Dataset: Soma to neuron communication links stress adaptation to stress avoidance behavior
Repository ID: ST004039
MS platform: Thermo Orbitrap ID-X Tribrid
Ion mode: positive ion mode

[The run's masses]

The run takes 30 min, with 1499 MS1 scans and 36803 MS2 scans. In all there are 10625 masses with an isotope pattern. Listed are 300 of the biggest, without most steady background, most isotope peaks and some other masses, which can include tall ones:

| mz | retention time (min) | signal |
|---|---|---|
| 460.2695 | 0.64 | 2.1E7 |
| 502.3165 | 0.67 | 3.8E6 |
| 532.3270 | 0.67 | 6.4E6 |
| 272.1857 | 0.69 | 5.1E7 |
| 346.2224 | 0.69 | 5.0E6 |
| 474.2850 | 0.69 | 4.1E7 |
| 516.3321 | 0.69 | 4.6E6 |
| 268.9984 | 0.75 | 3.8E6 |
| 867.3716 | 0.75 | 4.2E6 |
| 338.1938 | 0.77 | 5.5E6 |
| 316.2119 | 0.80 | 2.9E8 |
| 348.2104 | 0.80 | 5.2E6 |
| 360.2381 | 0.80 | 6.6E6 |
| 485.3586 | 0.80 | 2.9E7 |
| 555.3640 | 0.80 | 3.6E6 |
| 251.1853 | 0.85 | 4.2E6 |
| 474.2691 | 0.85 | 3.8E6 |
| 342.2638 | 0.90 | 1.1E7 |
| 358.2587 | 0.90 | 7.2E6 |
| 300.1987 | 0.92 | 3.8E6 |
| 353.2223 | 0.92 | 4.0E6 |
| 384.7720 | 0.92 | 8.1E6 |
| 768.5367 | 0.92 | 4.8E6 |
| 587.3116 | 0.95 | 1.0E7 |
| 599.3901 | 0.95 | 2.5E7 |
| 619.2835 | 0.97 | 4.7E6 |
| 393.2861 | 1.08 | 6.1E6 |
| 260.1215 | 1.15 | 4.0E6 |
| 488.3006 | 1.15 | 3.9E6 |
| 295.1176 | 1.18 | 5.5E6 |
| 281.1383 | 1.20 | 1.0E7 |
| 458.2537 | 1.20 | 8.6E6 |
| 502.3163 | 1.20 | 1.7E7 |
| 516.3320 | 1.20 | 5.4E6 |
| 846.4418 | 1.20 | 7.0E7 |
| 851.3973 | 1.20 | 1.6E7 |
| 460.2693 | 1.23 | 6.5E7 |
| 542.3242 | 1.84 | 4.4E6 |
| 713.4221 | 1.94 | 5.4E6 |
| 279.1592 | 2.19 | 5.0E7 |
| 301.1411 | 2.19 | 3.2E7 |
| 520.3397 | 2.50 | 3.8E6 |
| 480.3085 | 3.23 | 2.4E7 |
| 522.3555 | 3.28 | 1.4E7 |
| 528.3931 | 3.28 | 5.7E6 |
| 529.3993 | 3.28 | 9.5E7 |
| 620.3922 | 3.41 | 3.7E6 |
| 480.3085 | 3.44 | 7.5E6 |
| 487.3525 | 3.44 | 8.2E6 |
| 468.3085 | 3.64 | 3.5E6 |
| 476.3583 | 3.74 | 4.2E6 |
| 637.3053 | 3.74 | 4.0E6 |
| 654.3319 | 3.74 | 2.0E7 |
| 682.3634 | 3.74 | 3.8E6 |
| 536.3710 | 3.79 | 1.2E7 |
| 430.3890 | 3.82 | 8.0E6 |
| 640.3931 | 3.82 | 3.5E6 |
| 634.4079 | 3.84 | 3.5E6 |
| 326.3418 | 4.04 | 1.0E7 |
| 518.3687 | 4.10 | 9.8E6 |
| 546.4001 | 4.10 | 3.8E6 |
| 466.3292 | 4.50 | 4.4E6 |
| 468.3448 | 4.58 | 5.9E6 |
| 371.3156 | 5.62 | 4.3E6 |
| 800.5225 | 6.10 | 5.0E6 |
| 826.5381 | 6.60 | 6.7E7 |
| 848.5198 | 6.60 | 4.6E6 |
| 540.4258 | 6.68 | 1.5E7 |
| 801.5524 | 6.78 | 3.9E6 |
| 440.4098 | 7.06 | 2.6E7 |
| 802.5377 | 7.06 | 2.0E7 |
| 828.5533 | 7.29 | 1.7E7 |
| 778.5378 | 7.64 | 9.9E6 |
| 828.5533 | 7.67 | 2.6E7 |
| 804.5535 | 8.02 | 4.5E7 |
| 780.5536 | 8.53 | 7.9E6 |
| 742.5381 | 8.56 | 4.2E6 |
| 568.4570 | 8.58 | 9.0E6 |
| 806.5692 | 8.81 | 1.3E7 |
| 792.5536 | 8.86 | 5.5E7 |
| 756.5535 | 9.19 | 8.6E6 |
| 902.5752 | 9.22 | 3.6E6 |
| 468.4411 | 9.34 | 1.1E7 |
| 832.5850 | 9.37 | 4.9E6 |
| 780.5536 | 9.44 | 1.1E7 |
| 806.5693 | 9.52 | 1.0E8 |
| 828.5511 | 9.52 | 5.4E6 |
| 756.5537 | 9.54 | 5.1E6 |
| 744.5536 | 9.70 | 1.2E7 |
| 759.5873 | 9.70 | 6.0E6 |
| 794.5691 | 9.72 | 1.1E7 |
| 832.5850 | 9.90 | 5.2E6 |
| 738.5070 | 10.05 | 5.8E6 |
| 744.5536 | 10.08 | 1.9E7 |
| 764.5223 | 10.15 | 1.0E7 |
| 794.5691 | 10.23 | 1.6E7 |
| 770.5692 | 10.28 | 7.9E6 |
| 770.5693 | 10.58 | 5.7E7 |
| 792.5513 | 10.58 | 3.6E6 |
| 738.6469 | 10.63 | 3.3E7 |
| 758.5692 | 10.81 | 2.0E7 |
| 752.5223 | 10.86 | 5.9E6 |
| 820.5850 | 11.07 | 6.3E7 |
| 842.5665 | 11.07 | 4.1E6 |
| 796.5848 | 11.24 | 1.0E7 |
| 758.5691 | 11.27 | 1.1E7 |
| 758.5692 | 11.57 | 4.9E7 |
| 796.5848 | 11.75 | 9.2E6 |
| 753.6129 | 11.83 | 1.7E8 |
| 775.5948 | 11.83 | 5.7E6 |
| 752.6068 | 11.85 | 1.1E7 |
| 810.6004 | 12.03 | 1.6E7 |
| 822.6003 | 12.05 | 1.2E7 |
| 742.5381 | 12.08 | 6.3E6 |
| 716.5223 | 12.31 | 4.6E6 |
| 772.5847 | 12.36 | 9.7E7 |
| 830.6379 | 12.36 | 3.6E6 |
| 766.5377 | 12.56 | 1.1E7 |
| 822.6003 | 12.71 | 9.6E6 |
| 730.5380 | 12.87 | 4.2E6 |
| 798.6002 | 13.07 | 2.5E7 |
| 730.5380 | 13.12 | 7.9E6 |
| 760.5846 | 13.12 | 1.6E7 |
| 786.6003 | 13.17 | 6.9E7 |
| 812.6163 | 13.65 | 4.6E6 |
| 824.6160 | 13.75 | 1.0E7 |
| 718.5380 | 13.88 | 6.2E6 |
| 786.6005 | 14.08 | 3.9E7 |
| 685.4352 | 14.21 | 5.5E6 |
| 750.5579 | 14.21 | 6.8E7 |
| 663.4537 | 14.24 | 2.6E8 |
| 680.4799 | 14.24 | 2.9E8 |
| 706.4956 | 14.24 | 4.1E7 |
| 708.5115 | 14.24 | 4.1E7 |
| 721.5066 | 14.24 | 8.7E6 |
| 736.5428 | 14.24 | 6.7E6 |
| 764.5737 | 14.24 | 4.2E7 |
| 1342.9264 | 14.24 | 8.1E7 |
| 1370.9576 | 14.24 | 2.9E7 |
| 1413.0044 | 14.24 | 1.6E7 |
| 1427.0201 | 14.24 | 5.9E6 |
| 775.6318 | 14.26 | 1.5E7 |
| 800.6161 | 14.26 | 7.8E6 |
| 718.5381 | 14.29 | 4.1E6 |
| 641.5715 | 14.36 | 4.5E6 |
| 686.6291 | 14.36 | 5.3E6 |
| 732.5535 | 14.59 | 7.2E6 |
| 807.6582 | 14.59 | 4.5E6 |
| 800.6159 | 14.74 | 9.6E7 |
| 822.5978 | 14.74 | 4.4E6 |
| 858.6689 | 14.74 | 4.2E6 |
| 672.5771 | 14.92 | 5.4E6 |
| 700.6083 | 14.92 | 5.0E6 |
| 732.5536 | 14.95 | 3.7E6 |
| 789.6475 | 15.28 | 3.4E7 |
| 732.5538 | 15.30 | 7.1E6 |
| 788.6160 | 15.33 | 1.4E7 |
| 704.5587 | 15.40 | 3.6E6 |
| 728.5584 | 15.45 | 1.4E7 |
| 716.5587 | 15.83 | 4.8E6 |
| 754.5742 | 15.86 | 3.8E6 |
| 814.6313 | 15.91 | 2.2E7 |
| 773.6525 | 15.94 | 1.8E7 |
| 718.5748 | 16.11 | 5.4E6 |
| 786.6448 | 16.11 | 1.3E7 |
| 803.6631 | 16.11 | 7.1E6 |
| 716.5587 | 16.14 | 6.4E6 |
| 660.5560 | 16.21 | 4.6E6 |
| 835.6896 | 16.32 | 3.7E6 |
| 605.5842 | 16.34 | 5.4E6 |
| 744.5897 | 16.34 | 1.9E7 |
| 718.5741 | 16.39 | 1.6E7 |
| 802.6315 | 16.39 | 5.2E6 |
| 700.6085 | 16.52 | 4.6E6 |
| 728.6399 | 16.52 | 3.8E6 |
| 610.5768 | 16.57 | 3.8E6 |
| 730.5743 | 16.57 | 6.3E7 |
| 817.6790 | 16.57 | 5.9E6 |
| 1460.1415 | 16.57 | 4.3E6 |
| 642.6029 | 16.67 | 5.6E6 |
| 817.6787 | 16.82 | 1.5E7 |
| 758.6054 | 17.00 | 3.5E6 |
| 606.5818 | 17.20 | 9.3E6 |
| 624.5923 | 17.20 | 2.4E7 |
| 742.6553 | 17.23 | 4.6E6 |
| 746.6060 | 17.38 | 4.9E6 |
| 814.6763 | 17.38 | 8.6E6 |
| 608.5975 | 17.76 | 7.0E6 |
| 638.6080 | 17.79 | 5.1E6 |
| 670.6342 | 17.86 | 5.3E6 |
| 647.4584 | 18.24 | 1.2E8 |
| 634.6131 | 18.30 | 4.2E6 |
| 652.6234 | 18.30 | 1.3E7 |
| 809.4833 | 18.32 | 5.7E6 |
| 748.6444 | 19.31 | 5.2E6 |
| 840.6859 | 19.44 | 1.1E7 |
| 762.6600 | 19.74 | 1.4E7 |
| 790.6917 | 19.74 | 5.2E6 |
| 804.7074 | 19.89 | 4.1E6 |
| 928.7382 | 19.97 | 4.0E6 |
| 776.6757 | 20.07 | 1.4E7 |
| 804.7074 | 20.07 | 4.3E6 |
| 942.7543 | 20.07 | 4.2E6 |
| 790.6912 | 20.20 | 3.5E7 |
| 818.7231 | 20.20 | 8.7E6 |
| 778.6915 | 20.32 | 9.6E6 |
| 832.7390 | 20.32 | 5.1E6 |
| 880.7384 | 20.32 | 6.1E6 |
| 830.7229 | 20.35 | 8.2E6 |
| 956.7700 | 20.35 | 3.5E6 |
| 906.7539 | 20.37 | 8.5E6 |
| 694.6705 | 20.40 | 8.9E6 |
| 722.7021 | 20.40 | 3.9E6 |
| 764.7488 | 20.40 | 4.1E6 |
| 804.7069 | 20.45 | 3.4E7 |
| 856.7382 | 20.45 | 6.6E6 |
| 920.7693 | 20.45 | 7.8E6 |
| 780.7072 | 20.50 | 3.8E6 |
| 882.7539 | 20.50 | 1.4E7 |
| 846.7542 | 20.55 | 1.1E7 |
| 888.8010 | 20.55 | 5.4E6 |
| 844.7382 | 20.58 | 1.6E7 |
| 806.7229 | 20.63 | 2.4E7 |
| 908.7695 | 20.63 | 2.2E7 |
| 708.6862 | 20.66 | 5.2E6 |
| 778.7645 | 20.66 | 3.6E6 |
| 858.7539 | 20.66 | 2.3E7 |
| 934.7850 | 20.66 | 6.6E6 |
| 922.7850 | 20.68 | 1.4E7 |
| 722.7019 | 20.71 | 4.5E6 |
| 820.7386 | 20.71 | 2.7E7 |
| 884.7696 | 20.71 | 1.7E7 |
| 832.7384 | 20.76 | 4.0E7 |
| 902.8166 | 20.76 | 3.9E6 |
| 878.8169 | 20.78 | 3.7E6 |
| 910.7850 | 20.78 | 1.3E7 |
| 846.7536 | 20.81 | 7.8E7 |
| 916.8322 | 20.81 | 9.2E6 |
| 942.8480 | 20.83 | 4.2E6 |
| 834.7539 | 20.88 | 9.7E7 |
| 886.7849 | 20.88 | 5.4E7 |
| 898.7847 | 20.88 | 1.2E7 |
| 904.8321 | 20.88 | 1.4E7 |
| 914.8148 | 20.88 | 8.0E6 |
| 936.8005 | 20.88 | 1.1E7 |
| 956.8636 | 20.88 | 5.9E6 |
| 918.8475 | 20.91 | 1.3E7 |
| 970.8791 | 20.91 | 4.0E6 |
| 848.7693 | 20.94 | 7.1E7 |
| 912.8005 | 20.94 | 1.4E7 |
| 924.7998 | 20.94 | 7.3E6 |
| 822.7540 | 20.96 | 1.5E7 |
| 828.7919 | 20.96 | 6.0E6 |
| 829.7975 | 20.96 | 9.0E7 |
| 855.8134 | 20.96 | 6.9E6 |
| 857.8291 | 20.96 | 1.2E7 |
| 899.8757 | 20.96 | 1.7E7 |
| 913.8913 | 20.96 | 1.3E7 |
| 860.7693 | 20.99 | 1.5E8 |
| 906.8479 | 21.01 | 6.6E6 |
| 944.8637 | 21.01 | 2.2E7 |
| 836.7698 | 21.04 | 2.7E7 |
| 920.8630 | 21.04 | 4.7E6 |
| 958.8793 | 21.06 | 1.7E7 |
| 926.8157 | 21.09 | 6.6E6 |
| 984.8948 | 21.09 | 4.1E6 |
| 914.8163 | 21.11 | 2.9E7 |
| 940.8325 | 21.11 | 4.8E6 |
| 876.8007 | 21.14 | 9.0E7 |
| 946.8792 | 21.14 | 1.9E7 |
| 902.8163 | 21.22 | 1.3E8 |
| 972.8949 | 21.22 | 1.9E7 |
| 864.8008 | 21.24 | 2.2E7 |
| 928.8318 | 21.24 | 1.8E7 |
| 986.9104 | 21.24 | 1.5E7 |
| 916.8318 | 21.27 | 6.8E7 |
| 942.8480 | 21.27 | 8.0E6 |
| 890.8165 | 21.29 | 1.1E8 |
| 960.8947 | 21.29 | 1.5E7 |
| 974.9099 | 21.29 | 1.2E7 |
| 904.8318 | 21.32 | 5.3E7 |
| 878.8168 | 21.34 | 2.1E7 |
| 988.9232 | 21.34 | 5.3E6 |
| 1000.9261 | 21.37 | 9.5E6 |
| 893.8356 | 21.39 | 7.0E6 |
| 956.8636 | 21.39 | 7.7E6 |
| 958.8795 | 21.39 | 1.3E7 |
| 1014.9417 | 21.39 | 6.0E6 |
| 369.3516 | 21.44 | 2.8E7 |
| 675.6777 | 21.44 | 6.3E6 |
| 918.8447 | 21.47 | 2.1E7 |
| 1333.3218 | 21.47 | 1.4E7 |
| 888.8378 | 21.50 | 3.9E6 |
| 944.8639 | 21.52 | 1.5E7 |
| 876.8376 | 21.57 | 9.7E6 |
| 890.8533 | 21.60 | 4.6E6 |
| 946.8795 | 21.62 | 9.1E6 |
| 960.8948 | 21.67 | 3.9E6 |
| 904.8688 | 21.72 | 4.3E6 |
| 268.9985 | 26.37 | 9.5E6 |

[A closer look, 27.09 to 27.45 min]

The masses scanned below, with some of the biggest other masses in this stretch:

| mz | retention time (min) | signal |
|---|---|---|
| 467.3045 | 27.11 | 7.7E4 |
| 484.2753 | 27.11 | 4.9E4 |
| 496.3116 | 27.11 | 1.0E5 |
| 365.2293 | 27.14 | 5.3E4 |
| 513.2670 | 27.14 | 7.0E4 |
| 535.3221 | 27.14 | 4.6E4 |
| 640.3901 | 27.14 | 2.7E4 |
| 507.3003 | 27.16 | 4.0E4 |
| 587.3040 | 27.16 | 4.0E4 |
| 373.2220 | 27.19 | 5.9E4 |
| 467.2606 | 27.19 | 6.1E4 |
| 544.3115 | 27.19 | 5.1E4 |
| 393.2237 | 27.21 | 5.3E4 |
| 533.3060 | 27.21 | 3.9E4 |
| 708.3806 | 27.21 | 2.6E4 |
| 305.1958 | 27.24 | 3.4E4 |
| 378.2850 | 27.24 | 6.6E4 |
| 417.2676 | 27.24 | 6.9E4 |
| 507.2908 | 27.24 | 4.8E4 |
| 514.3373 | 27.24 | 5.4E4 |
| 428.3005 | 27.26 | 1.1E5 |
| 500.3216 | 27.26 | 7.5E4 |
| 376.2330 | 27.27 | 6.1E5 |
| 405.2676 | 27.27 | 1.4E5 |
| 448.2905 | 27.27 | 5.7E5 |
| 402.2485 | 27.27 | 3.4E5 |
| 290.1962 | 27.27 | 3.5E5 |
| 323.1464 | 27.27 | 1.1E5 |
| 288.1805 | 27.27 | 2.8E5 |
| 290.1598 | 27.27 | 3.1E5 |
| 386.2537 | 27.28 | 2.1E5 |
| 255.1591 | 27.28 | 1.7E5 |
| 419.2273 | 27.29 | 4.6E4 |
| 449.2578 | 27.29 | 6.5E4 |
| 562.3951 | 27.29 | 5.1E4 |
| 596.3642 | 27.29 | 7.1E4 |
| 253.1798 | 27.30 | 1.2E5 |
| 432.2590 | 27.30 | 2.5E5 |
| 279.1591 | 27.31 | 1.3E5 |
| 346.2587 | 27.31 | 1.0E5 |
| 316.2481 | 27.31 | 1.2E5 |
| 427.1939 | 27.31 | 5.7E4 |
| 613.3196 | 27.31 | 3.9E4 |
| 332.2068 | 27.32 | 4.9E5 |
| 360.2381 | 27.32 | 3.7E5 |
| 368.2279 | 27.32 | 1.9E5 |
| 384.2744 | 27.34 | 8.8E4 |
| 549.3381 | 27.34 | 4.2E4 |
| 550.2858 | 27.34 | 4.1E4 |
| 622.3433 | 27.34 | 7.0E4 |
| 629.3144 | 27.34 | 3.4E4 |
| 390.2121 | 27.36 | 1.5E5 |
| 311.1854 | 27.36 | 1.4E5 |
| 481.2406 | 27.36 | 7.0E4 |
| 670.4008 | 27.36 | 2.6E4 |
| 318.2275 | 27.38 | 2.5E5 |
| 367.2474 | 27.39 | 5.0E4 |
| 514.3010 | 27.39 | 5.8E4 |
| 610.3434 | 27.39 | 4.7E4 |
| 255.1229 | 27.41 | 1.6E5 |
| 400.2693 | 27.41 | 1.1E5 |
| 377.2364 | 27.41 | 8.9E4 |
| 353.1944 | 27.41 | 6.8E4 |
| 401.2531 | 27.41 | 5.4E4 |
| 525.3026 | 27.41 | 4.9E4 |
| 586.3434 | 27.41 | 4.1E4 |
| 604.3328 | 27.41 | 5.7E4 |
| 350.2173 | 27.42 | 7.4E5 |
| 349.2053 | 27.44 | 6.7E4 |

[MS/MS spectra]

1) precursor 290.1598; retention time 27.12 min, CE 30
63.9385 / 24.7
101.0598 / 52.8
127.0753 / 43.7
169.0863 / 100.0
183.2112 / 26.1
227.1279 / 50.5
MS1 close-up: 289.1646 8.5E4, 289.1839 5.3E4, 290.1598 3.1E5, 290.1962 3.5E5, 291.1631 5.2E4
The ion is C13H24NO6+.
Assigned peaks:
101.0598 = C5H9O2+
127.0753 = C7H11O2+
169.0863 = C9H13O3+
227.1279 = C12H19O4+ loss of CH5NO2

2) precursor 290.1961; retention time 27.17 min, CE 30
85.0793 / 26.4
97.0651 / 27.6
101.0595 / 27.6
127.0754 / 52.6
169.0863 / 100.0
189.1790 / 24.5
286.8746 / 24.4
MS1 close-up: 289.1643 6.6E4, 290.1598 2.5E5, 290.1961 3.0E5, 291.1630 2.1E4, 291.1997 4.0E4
Ion formula probably C14H28NO5+. A better scan would help confirm this. Much of the strong signal is not assigned to this ion.

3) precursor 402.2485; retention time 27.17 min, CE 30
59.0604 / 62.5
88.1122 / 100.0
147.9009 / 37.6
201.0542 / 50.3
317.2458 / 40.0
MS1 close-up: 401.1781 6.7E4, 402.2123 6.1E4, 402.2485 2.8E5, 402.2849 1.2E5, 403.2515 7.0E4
Ion formula probably C20H36NO7+. This ion alone may not settle the call.
Assigned peaks:
88.1122 = C5H14N+
201.0542 = C12H9O3+

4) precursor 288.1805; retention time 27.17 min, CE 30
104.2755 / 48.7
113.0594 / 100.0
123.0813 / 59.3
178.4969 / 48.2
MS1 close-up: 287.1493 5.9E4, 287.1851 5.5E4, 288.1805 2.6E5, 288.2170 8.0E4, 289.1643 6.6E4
Ion formula probably C14H26NO5+. This ion alone may not settle the call.

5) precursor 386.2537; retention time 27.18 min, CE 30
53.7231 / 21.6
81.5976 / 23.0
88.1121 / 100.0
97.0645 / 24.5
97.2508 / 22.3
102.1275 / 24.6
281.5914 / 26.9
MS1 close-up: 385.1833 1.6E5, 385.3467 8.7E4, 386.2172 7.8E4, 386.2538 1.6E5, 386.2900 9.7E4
Ion formula probably C20H36NO6+. A better scan would help confirm this. The spectrum may be mixed.
Assigned peaks:
88.1121 = C5H14N+
97.0645 = C6H9O+
102.1275 = C6H16N+

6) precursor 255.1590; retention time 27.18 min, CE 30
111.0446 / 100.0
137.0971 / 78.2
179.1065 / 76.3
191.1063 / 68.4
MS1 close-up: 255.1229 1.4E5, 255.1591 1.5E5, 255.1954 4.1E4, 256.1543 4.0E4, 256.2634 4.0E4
Ion formula probably C14H23O4+. The spectrum may be mixed.
Assigned peaks:
111.0446 = C6H7O2+
179.1065 = C11H15O2+ loss of C3H8O2
191.1063 = C12H15O2+
Ranked candidates for C14H22O4 [M+H]+:
ethyl 7-(3-hydroxy-5-oxocyclopenten-1-yl)heptanoate, CCOC(=O)CCCCCCC1=CC(O)CC1=O: 0.09
Tricholactone, COC1=CC(=O)OC(C(C)CC(C)CC(C)=O)C1: 0.06
CCOC(=O)C1=CC(OC(CC)CC)C2OC2C1: 0.05
something else: 0.80

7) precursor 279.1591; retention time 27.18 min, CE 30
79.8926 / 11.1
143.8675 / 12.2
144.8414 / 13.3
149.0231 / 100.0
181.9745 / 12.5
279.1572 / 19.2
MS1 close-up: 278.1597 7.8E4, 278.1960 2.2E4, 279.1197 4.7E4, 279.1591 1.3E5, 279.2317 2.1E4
Ion formula probably C16H23O4+. Class: Benzene and substituted derivatives.
Assigned peaks:
149.0231 = C8H5O3+
279.1572 = precursor
Ranked candidates for C16H22O4 [M+H]+:
Diisobutyl phthalate, CC(C)COC(=O)c1ccccc1C(=O)OCC(C)C: 0.21
Octyl hydrogen phthalate, CCCCCCCCOC(=O)c1ccccc1C(=O)O: 0.04
Dibutyl phthalate, CCCCOC(=O)c1ccccc1C(=O)OCCCC: 0.04
something else: 0.71

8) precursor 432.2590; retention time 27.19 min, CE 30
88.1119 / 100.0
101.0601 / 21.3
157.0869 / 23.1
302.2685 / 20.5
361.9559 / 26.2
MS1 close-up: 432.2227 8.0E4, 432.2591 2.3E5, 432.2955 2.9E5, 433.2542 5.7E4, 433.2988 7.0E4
Ion formula probably C21H38NO8+. A better scan would help confirm this. The spectrum may be mixed.
Assigned peaks:
88.1119 = C5H14N+
101.0601 = C5H9O2+
302.2685 = C17H36NO3+

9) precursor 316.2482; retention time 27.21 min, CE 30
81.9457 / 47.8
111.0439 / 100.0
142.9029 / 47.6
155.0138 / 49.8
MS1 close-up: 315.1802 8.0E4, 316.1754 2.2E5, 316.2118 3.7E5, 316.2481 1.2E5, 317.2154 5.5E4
The ion is C17H34NO4+. A better scan would help confirm this. The spectrum may be mixed.

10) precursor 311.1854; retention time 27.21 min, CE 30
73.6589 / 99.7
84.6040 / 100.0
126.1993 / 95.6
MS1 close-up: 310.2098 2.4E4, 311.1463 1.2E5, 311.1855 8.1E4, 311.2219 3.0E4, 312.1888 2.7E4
Ion formula probably C17H27O5+. A better scan would help confirm this. Much of the strong signal is not assigned to this ion. The spectrum may be mixed.

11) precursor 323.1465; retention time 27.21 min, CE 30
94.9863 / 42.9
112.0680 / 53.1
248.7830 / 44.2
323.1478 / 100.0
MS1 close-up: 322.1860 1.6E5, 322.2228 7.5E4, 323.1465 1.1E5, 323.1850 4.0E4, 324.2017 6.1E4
The ion is C15H24NaO6+. This ion alone may not settle the call. Much of the strong signal is not assigned to this ion.

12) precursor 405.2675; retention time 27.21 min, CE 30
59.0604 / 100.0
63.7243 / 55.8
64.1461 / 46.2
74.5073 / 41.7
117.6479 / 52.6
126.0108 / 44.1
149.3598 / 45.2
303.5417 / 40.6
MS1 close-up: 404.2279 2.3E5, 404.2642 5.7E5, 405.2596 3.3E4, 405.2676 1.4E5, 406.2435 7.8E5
Ion formula probably C20H38NO7+. The selected precursor is its M+1 isotope peak. The spectrum may be mixed.

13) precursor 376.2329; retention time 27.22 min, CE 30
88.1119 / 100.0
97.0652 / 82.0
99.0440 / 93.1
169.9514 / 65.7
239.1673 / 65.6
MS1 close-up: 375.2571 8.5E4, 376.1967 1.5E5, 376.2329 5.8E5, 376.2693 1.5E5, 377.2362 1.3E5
Ion formula probably C18H34NO7+. A better scan would help confirm this.
Assigned peaks:
88.1119 = C5H14N+
97.0652 = C6H9O+
99.0440 = C5H7O2+
239.1673 = C17H21N+•

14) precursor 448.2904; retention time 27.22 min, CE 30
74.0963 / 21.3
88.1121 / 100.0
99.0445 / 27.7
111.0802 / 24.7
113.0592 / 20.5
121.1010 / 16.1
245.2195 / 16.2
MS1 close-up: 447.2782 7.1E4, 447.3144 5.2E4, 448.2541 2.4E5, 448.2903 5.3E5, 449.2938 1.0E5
Ion formula probably C22H42NO8+. This ion alone may not settle the call.
Assigned peaks:
74.0963 = C4H12N+
88.1121 = C5H14N+
99.0445 = C5H7O2+
111.0802 = C7H11O+
113.0592 = C6H9O2+
121.1010 = C9H13+

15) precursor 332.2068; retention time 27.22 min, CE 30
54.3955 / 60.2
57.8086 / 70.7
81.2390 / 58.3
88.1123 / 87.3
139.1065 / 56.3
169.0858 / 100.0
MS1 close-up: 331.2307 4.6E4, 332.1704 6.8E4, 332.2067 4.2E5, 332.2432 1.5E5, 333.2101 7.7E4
Ion formula probably C16H30NO6+. A better scan would help confirm this. Much of the strong signal is not assigned to this ion.

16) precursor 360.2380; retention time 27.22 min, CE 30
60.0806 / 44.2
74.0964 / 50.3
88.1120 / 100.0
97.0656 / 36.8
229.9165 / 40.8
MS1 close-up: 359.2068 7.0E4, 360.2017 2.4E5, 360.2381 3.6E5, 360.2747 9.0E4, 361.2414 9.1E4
Ion formula probably C18H34NO6+. The spectrum may be mixed.
Assigned peaks:
60.0806 = C3H10N+
74.0964 = C4H12N+
88.1120 = C5H14N+
97.0656 = C6H9O+

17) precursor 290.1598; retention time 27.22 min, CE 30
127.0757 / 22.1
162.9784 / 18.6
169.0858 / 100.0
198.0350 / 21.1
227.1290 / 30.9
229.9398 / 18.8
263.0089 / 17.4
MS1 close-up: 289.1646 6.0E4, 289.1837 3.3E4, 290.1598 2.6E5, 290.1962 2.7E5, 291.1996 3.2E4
The ion is C13H24NO6+. A better scan would help confirm this. The spectrum may be mixed.
Assigned peaks:
127.0757 = C7H11O2+
169.0858 = C9H13O3+
Ranked candidates for C13H23NO6 [M+H]+:
diethyl 2-[(2S)-4-methyl-1-nitropentan-2-yl]propanedioate, CCOC(=O)C(C(=O)OCC)C(CC(C)C)C[N+](=O)[O-]: 0.15
something else: 0.85

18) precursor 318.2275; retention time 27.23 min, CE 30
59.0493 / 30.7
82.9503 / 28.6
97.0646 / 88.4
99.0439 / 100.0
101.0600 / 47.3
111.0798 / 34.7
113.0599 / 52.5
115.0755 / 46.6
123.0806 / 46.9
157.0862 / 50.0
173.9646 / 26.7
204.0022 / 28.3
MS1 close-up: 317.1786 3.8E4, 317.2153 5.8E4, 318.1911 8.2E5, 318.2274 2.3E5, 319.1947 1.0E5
Ion formula probably C16H32NO5+. The spectrum may be mixed.
Assigned peaks:
59.0493 = C3H7O+
97.0646 = C6H9O+
99.0439 = C5H7O2+
101.0600 = C5H9O2+
111.0798 = C7H11O+
113.0599 = C6H9O2+
115.0755 = C6H11O2+
123.0806 = C8H11O+
157.0862 = C8H13O3+

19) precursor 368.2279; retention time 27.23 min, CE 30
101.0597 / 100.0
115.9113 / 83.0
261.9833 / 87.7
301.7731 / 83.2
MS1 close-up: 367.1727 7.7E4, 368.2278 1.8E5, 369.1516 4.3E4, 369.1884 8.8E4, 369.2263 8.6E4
Ion formula probably C16H34NO8+. This ion alone may not settle the call. Much of the strong signal is not assigned to this ion.

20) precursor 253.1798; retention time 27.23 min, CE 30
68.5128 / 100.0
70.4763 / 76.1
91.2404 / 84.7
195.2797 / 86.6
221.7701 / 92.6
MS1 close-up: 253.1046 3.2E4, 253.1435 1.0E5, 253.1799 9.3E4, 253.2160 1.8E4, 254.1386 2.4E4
Ion formula probably C15H25O3+. A better scan would help confirm this. Much of the strong signal is not assigned to this ion. The spectrum may be mixed.

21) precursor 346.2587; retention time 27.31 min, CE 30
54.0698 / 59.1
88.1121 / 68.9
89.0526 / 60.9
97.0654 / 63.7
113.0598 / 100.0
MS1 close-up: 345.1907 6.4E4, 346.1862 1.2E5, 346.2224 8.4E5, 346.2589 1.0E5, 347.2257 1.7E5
The ion is C18H36NO5+.
Assigned peaks:
88.1121 = C5H14N+
97.0654 = C6H9O+
113.0598 = C6H9O2+

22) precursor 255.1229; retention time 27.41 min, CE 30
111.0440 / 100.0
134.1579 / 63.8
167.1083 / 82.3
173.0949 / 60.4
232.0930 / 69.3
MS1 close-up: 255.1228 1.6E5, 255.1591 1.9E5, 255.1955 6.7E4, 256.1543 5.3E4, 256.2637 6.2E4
The ion is C13H19O5+. This ion alone may not settle the call. The spectrum may be mixed.

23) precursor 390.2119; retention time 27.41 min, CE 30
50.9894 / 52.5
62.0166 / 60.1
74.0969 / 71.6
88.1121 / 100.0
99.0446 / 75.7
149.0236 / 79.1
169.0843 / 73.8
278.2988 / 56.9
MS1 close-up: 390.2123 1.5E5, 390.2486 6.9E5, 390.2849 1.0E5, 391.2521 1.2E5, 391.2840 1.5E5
Ion formula probably C18H32NO8+. A better scan would help confirm this. The spectrum may be mixed.
Assigned peaks:
74.0969 = C4H12N+
88.1121 = C5H14N+
99.0446 = C5H7O2+
149.0236 = C8H5O3+

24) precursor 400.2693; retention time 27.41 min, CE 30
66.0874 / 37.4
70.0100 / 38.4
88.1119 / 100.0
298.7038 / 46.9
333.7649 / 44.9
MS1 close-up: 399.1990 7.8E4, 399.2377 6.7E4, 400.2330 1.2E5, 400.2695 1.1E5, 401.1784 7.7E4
Ion formula probably C21H38NO6+. A better scan would help confirm this. Much of the strong signal is not assigned to this ion. The spectrum may be mixed.

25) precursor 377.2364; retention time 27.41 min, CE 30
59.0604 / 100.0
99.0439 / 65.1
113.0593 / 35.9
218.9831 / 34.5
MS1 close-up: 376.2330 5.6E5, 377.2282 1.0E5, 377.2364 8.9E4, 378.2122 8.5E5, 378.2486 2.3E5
Ion formula probably C18H34NO7+. The selected precursor is its M+1 isotope peak. The spectrum may be mixed.

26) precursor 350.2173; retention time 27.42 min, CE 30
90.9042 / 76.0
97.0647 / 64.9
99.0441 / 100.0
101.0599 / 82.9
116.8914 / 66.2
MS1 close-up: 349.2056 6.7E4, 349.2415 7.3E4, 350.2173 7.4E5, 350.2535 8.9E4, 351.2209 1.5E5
Ion formula probably C16H32NO7+.
Assigned peaks:
97.0647 = C6H9O+
99.0441 = C5H7O2+
101.0599 = C5H9O2+

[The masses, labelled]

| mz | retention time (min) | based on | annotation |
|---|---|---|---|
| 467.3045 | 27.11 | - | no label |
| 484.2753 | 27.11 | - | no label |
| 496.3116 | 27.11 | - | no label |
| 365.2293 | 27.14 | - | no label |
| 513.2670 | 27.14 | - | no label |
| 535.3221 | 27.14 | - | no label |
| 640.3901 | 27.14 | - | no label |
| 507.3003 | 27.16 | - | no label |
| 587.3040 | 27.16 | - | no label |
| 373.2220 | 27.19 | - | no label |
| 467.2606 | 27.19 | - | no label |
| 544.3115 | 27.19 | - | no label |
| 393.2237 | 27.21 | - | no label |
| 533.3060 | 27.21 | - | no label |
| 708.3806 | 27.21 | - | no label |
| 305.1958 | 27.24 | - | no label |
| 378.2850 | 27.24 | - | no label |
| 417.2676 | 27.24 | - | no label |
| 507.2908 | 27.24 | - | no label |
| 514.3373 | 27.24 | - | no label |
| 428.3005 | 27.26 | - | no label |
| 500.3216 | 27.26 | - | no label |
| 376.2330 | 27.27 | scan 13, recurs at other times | tentatively C18H34NO7+ (perhaps background, or a peak's tail) |
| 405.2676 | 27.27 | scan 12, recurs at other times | perhaps an isotope peak of C20H38NO7+ (perhaps background, or a peak's tail) |
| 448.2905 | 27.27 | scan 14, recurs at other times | tentatively C22H42NO8+ (perhaps background, or a peak's tail) |
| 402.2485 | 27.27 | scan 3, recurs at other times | tentatively C20H36NO7+ (perhaps background, or a peak's tail) |
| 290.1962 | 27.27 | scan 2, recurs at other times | tentatively C14H28NO5+ (the spectrum may be mixed) (perhaps background, or a peak's tail) |
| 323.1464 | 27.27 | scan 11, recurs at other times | probably C15H24NaO6+ (the spectrum may be mixed) (perhaps background, or a peak's tail) |
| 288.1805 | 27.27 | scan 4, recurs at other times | tentatively C14H26NO5+ (perhaps background, or a peak's tail) |
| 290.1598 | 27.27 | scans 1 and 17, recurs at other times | C13H24NO6+ (perhaps background, or a peak's tail) |
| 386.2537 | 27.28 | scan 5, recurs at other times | tentatively C20H36NO6+ (the spectrum may be mixed) (perhaps background, or a peak's tail) |
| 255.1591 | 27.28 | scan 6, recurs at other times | tentatively C14H23O4+ (the spectrum may be mixed) (perhaps background, or a peak's tail) |
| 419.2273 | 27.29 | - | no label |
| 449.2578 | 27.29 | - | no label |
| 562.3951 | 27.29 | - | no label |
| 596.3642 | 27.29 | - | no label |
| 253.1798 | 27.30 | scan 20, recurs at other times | tentatively C15H25O3+ (the spectrum may be mixed) (perhaps background, or a peak's tail) |
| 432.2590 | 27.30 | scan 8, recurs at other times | tentatively C21H38NO8+ (the spectrum may be mixed) (perhaps background, or a peak's tail) |
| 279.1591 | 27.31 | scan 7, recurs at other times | tentatively C16H23O4+ (perhaps background, or a peak's tail) |
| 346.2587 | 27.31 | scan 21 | C18H36NO5+ |
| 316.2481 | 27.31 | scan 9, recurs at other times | probably C17H34NO4+ (the spectrum may be mixed) (perhaps background, or a peak's tail) |
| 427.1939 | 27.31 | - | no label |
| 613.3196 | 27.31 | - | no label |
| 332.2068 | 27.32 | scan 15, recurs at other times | tentatively C16H30NO6+ (the spectrum may be mixed) (perhaps background, or a peak's tail) |
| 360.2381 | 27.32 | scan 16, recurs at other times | tentatively C18H34NO6+ (the spectrum may be mixed) (perhaps background, or a peak's tail) |
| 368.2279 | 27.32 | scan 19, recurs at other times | tentatively C16H34NO8+ (the spectrum may be mixed) (perhaps background, or a peak's tail) |
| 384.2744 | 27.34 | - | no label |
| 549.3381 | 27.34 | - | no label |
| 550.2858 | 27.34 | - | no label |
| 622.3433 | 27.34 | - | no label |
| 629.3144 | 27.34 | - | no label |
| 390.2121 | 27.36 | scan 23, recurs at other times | tentatively C18H32NO8+ (the spectrum may be mixed) (perhaps background, or a peak's tail) |
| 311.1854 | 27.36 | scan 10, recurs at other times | tentatively C17H27O5+ (the spectrum may be mixed) (perhaps background, or a peak's tail) |
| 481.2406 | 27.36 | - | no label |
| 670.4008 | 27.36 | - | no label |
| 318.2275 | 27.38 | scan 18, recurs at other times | tentatively C16H32NO5+ (the spectrum may be mixed) (perhaps background, or a peak's tail) |
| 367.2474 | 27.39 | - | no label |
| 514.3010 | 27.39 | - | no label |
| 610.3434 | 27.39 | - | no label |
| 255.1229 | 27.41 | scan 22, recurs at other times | probably C13H19O5+ (the spectrum may be mixed) (perhaps background, or a peak's tail) |
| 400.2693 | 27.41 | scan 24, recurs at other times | tentatively C21H38NO6+ (the spectrum may be mixed) (perhaps background, or a peak's tail) |
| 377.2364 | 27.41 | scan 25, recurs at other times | perhaps an isotope peak of C18H34NO7+ (perhaps background, or a peak's tail) |
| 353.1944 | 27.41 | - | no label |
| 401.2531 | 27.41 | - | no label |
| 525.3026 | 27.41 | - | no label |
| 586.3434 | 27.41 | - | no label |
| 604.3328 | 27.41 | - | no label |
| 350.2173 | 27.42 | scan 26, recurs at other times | tentatively C16H32NO7+ (perhaps background, or a peak's tail) |
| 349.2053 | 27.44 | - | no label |